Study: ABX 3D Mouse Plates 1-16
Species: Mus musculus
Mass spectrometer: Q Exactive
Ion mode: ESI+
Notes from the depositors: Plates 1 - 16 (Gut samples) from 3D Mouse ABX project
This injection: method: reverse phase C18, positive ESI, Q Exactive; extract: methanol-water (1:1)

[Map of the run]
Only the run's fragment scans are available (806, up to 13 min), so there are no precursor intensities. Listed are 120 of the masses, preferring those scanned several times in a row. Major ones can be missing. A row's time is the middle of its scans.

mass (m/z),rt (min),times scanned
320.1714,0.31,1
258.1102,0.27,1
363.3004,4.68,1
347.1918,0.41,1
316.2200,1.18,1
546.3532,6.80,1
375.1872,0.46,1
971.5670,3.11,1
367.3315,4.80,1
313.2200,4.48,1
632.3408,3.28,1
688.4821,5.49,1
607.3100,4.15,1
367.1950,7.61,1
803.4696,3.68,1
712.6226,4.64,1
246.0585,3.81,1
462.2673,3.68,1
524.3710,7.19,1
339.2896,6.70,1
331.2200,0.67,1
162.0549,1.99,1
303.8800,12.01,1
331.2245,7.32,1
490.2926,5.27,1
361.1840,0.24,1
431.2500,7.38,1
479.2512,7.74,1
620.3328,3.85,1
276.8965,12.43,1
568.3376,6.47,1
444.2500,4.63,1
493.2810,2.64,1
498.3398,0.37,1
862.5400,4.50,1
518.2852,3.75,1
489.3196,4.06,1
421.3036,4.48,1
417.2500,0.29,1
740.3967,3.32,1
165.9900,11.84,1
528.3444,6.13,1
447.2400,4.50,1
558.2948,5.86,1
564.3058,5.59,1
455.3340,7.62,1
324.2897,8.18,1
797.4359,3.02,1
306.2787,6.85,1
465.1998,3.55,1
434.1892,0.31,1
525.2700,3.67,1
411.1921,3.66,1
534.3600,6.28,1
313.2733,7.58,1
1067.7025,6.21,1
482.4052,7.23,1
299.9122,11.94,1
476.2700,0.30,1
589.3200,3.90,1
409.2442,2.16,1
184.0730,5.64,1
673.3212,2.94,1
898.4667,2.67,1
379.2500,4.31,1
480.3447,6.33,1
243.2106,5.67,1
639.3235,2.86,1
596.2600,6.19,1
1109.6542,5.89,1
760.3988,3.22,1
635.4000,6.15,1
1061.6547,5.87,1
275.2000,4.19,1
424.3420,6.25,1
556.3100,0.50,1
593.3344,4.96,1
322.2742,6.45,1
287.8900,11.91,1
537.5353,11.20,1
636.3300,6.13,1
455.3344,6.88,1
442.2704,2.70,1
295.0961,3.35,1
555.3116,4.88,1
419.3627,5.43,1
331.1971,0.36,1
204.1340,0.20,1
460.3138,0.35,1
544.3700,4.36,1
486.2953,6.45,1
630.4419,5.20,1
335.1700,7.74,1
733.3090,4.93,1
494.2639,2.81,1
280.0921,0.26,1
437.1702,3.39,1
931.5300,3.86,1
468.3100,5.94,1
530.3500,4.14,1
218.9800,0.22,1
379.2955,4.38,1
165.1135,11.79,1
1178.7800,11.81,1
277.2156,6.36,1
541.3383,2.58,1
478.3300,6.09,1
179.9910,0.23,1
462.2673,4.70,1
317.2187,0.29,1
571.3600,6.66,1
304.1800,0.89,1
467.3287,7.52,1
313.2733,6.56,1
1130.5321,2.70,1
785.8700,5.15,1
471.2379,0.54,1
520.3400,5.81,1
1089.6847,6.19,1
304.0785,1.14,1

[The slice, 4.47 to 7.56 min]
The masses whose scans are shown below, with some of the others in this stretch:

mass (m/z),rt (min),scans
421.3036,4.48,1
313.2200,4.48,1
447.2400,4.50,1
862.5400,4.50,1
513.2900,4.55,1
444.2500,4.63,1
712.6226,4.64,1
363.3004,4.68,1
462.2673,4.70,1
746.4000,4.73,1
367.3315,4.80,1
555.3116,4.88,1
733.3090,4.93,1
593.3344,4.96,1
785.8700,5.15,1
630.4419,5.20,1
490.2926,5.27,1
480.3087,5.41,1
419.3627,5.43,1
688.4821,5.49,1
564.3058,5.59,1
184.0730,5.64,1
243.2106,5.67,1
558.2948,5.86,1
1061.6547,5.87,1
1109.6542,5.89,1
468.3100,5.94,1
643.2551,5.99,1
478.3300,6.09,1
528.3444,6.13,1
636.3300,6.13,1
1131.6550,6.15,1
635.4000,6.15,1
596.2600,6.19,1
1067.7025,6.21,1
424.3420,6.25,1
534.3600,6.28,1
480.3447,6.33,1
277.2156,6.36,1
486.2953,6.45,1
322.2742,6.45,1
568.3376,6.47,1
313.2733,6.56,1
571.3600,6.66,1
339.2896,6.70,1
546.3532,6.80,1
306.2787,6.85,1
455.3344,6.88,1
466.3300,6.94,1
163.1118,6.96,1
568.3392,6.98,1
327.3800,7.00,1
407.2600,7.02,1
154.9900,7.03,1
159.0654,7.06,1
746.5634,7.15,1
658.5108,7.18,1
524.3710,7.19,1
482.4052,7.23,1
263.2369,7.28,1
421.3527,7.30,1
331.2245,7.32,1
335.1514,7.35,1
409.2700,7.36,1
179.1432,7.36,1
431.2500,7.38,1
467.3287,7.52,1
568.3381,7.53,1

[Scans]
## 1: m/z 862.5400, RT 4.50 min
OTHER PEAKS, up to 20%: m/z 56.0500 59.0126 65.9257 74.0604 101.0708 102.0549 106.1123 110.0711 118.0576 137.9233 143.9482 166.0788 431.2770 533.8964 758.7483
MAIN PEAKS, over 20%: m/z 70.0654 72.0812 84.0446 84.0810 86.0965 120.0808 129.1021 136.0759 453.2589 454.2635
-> Likely formula C42H71N9O10 ([M+H]+, ion C42H72N9O10+).
Peak formulas, by exact mass: m/z 56.0500 C3H6N+; m/z 59.0126 C2H3O2+; m/z 70.0654 C4H8N+; m/z 72.0812 C4H10N+; m/z 74.0604 C3H8NO+; m/z 84.0446 C4H6NO+; m/z 84.0810 C5H10N+; m/z 86.0965 C5H12N+; m/z 101.0708 C4H9N2O+; m/z 102.0549 C4H8NO2+; m/z 110.0711 C5H8N3+; m/z 120.0808 C8H10N+; m/z 129.1021 C6H13N2O+; m/z 136.0759 C8H10NO+

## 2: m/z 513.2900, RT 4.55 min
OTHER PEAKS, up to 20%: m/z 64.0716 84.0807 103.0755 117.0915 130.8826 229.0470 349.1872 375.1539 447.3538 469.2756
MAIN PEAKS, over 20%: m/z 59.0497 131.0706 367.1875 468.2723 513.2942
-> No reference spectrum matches. No formula scored well. Fragments with one fitting formula: 131.0706 C6H11O3+, 117.0915 C6H13O2+, 103.0755 C5H11O2+, 59.0497 C3H7O+.

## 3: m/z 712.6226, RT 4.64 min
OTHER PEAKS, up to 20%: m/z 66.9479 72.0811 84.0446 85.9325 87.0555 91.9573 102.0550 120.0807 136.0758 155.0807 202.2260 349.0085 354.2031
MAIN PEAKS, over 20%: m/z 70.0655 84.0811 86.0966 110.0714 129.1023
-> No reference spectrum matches. No formula scored well. Fragments with one fitting formula: 136.0758 C8H10NO+, 129.1023 C6H13N2O+, 120.0807 C8H10N+, 110.0714 C5H8N3+, 102.0550 C4H8NO2+, 86.0966 C5H12N+, 84.0811 C5H10N+, 84.0446 C4H6NO+, 72.0811 C4H10N+, 70.0655 C4H8N+.

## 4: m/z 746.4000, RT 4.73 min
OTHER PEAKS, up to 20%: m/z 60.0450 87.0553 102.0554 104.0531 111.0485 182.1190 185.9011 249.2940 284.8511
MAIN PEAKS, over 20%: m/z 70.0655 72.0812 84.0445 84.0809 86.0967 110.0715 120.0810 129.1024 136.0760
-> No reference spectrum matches. No formula scored well. Fragments with one fitting formula: 136.0760 C8H10NO+, 129.1024 C6H13N2O+, 120.0810 C8H10N+, 110.0715 C5H8N3+, 102.0554 C4H8NO2+, 87.0553 C3H7N2O+, 86.0967 C5H12N+, 84.0809 C5H10N+, 84.0445 C4H6NO+, 72.0812 C4H10N+, 70.0655 C4H8N+, 60.0450 C2H6NO+.

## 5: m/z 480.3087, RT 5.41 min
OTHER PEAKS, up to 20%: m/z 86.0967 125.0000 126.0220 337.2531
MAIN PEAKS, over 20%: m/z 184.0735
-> A weak lead: LPC 15:1, C23H46NO7P, [M+H]+.
Peak formulas, by exact mass: m/z 86.0967 C5H12N+; m/z 125.0000 C2H6O4P+; m/z 184.0735 C5H15NO4P+

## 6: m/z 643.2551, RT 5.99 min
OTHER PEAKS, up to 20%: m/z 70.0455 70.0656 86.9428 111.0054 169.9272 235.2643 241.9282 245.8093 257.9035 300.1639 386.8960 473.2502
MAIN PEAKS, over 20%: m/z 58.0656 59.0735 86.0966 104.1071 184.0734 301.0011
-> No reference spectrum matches. No formula scored well. Fragments with one fitting formula: 104.1071 C5H14NO+, 86.0966 C5H12N+, 70.0656 C4H8N+, 58.0656 C3H8N+.

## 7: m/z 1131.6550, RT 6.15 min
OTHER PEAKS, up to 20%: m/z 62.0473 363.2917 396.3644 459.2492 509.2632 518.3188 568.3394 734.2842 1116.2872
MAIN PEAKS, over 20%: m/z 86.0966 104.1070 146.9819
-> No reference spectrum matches. No formula scored well. Fragments with one fitting formula: 104.1070 C5H14NO+, 86.0966 C5H12N+.

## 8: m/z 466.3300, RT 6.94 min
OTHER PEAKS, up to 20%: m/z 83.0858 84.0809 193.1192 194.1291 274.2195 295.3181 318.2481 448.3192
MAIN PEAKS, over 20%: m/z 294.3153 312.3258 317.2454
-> Tentative composition C23H49NO6P+. This scan alone may not settle the call.
Peak formulas, by exact mass: m/z 84.0809 C5H10N+; m/z 294.3153 C20H40N+; m/z 312.3258 C20H42NO+; m/z 448.3192 C23H47NO5P+

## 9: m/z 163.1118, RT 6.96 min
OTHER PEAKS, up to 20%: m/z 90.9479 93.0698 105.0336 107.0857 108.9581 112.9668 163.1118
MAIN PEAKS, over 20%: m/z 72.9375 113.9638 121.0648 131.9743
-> Tentative composition C11H15O+. Some main peaks are unassigned, so the spectrum may be mixed.

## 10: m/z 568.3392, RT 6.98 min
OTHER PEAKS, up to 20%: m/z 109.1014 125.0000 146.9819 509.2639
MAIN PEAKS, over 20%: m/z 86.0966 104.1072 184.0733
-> Likely the lipid LPC 22:6 (C30H50NO7P, [M+H]+).
Peak formulas, by exact mass: m/z 86.0966 C5H12N+; m/z 104.1072 C5H14NO+; m/z 125.0000 C2H6O4P+; m/z 184.0733 C5H15NO4P+

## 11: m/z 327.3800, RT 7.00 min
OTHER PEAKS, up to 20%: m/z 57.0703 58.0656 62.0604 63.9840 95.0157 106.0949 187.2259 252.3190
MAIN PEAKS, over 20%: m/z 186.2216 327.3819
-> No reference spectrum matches. No formula scored well. Fragments with one fitting formula: 62.0604 C2H8NO+, 58.0656 C3H8N+, 57.0703 C4H9+.

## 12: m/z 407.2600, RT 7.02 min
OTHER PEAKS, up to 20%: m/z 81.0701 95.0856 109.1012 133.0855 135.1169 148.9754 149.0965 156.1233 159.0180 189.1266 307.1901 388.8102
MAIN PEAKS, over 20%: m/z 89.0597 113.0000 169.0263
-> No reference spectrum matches. No formula scored well. Fragments with one fitting formula: 149.0965 C10H13O+, 135.1169 C10H15+, 109.1012 C8H13+, 95.0856 C7H11+, 89.0597 C4H9O2+, 81.0701 C6H9+.

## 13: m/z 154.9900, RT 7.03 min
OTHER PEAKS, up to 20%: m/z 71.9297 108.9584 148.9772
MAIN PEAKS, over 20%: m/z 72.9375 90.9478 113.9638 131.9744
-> Likely inorganic or metal-containing ion.

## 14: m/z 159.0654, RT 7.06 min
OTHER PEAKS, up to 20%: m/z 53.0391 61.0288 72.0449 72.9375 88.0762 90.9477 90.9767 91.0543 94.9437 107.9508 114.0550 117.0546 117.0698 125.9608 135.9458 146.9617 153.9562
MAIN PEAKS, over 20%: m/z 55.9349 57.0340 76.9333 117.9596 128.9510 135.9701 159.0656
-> Likely formula C7H10O4 ([M+H]+, ion C7H11O4+).

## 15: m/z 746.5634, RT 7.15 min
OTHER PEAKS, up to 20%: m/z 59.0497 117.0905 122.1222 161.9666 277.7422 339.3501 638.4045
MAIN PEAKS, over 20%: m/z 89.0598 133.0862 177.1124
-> Likely formula C37H76O13 ([M+NH4]+, ion C37H80NO13+). Class: Organooxygen compounds.
Peak formulas, by exact mass: m/z 59.0497 C3H7O+; m/z 89.0598 C4H9O2+; m/z 117.0905 C6H13O2+; m/z 133.0862 C6H13O3+; m/z 161.9666 C3NO7+; m/z 177.1124 C8H17O4+
Ranked candidates for C37H76O13 [M+NH4]+: CCCCCCCCCCCCCOCCOCCOCCOCCOCCOCCOCCOCCOCCOCCOCCOCCO, p=0.46; CC(C)CCCCCCCCCCOCCOCCOCCOCCOCCOCCOCCOCCOCCOCCOCCOCCO, p=0.04; not listed, p=0.50

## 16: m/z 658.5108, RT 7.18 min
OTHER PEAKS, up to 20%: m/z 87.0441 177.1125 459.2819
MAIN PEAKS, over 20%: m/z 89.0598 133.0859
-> Likely formula C33H68O11 ([M+NH4]+, ion C33H72NO11+). Class: Organooxygen compounds.
Peak formulas, by exact mass: m/z 87.0441 C4H7O2+; m/z 89.0598 C4H9O2+; m/z 133.0859 C6H13O3+; m/z 177.1125 C8H17O4+
Ranked candidates for C33H68O11 [M+NH4]+: C13-Alcohol-10-ethoxylate, CCCCCCCCCCCCCOCCOCCOCCOCCOCCOCCOCCOCCOCCOCCO, p=0.23; CCCCCCCCCCCC(C)OCCOCCOCCOCCOCCOCCOCCOCCOCCOCCO, p=0.20; CC(C)CCCCCCCCCCOCCOCCOCCOCCOCCOCCOCCOCCOCCOCCO, p=0.05; not listed, p=0.52

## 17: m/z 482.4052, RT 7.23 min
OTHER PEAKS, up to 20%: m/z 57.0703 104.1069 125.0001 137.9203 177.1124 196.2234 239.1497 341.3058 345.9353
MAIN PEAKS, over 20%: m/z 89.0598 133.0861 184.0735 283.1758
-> Likely formula C25H52O7 ([M+NH4]+, ion C25H56NO7+).
Peak formulas, by exact mass: m/z 57.0703 C4H9+; m/z 239.1497 C10H23O6+; m/z 283.1758 C12H27O7+
Ranked candidates for C25H52O7 [M+NH4]+: CCCCCCCCCCCCCOCCOCCOCCOCCOCCOCCO, p=0.12; CCCCCCCCCCCC(C)OCCOCCOCCOCCOCCOCCO (in silico), p=0.06; CCCCCCCC(CCCCC)OCCOCCOCCOCCOCCOCCO, p=0.04; not listed, p=0.78

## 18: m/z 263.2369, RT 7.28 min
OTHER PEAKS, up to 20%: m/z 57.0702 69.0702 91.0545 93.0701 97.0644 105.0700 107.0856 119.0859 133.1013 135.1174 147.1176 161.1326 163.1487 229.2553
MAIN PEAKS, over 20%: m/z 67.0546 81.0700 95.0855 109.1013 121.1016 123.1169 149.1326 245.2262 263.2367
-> The ion is C18H31O+. Class: Fatty Acyls.
Peak formulas, by exact mass: m/z 57.0702 C4H9+; m/z 67.0546 C5H7+; m/z 69.0702 C5H9+; m/z 81.0700 C6H9+; m/z 91.0545 C7H7+; m/z 93.0701 C7H9+; m/z 95.0855 C7H11+; m/z 97.0644 C6H9O+; m/z 105.0700 C8H9+; m/z 107.0856 C8H11+; m/z 109.1013 C8H13+; m/z 119.0859 C9H11+; m/z 121.1016 C9H13+; m/z 123.1169 C9H15+; m/z 133.1013 C10H13+; m/z 135.1174 C10H15+; m/z 147.1176 C11H15+; m/z 149.1326 C11H17+; m/z 161.1326 C12H17+; m/z 163.1487 C12H19+; m/z 245.2262 C18H29+; m/z 263.2367 C18H31O+ precursor

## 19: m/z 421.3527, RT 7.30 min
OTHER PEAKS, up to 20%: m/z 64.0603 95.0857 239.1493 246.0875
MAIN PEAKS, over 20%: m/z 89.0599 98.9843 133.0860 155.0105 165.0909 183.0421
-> Tentative composition C23H49O6+. This ion alone may not settle the call.
Peak formulas, by exact mass: m/z 95.0857 C7H11+; m/z 165.0909 C10H13O2+; m/z 239.1493 C10H23O6+

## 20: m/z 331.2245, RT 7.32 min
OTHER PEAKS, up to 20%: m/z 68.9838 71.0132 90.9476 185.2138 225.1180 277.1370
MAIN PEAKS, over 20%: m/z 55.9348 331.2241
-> Tentative composition C19H32NaO3+. This ion alone may not settle the call.

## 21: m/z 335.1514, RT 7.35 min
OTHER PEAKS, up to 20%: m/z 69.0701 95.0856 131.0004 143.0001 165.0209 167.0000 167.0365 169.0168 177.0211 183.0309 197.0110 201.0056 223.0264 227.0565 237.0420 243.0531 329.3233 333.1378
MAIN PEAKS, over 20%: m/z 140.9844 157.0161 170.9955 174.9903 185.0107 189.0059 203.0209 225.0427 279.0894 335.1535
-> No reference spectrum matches. No formula scored well. Neutral losses: C4H8 to 279.0894. Fragments with one fitting formula: 95.0856 C7H11+, 69.0701 C5H9+.

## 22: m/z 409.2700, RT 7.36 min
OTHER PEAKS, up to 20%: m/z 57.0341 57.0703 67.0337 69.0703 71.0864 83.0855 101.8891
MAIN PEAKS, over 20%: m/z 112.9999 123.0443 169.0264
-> Likely formula C20H41O6P ([M+H]+, ion C20H42O6P+).
Peak formulas, by exact mass: m/z 57.0341 C3H5O+; m/z 57.0703 C4H9+; m/z 69.0703 C5H9+; m/z 71.0864 C5H11+; m/z 83.0855 C6H11+; m/z 112.9999 CH6O4P+; m/z 123.0443 C7H7O2+; m/z 169.0264 C4H10O5P+
Ranked candidates for C20H41O6P [M+H]+: CCCCCCCCCCCCCCCC1OCC(COP(=O)(O)OC)O1 (in silico), p=0.19; not listed, p=0.81

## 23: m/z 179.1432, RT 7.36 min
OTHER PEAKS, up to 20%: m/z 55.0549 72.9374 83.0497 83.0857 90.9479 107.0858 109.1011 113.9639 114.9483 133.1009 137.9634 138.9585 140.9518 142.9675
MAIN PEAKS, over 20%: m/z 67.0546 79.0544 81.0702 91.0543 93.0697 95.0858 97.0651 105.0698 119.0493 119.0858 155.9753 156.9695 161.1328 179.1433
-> The ion is C12H19O+.
Peak formulas, by exact mass: m/z 55.0549 C4H7+; m/z 67.0546 C5H7+; m/z 79.0544 C6H7+; m/z 81.0702 C6H9+; m/z 83.0497 C5H7O+; m/z 83.0857 C6H11+; m/z 91.0543 C7H7+; m/z 93.0697 C7H9+; m/z 95.0858 C7H11+; m/z 97.0651 C6H9O+; m/z 105.0698 C8H9+; m/z 107.0858 C8H11+; m/z 109.1011 C8H13+; m/z 119.0858 C9H11+; m/z 133.1009 C10H13+; m/z 161.1328 C12H17+; m/z 179.1433 C12H19O+ precursor

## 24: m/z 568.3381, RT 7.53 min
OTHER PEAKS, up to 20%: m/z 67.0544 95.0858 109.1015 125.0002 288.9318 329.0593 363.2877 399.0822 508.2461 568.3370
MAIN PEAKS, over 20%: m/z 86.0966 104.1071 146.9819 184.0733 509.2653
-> Tentative composition C28H52NNaO7P+. Class: Glycerophospholipids.
Peak formulas, by exact mass: m/z 86.0966 C5H12N+; m/z 95.0858 C7H11+; m/z 104.1071 C5H14NO+; m/z 146.9819 C2H5NaO4P+; m/z 363.2877 C21H40NaO3+; m/z 509.2653 C25H43NaO7P+; m/z 568.3370 C28H52NNaO7P+ precursor

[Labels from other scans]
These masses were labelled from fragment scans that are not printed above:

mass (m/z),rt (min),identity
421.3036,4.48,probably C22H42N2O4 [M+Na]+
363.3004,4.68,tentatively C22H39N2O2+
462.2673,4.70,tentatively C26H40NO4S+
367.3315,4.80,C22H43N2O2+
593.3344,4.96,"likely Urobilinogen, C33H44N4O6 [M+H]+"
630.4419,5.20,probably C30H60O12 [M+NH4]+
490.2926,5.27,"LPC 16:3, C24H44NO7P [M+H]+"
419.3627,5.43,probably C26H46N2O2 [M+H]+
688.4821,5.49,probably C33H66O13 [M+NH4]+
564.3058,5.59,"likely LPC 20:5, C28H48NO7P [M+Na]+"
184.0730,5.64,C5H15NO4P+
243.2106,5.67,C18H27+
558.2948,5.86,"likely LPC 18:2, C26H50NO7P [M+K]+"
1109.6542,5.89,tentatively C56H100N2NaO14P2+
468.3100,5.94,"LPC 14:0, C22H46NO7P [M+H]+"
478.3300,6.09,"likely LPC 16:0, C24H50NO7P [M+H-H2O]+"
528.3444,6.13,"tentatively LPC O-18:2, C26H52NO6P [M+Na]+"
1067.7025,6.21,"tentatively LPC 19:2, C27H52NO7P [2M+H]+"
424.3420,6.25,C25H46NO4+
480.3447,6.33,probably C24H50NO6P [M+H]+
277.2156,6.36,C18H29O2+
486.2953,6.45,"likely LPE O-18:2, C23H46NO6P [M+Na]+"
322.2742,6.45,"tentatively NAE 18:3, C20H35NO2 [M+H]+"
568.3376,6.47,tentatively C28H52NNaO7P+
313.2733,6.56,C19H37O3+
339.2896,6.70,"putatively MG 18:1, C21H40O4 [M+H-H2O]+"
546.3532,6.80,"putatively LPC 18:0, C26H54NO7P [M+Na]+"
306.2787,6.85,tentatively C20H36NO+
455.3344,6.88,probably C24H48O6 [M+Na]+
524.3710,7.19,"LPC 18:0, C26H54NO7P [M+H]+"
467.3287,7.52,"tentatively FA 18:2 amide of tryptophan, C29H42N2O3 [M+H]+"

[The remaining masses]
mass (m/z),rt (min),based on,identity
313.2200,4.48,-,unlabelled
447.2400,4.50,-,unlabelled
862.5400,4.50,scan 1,probably C42H71N9O10 [M+H]+
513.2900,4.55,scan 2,unlabelled
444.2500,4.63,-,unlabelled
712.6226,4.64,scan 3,unlabelled
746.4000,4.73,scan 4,unlabelled
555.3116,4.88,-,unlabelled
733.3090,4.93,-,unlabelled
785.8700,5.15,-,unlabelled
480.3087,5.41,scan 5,"tentatively LPC 15:1, C23H46NO7P [M+H]+"
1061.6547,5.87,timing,probably [2M+Na]+ of the molecule that gives 558.2948 (likely LPC 18:2)
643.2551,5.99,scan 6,unlabelled
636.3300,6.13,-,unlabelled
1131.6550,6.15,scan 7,unlabelled
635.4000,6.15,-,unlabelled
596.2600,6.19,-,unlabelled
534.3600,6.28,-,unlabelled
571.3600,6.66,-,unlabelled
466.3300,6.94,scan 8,tentatively C23H49NO6P+
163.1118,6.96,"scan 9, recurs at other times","tentatively C11H15O+ (the spectrum may be mixed) (perhaps background, or a peak's tail)"
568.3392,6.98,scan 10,"likely LPC 22:6, C30H50NO7P [M+H]+"
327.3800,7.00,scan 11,unlabelled
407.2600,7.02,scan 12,unlabelled
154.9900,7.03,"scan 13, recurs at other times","probably an inorganic or metal-containing ion (perhaps background, or a peak's tail)"
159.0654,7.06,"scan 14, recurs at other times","probably C7H10O4 [M+H]+ (perhaps background, or a peak's tail)"
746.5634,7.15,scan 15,probably C37H76O13 [M+NH4]+
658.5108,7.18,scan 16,probably C33H68O11 [M+NH4]+
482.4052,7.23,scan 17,probably C25H52O7 [M+NH4]+
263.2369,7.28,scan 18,C18H31O+
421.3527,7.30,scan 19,tentatively C23H49O6+
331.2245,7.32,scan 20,tentatively C19H32NaO3+
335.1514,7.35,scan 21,unlabelled
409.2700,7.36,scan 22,probably C20H41O6P [M+H]+
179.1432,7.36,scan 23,C12H19O+
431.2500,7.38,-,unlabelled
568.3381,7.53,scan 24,tentatively C28H52NNaO7P+

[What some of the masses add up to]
- At 5.86 min, 2 masses probably come from one molecule, likely LPC 18:2 (C26H50NO7P): 558.2948 [M+K]+ and 1061.6547 [2M+Na]+.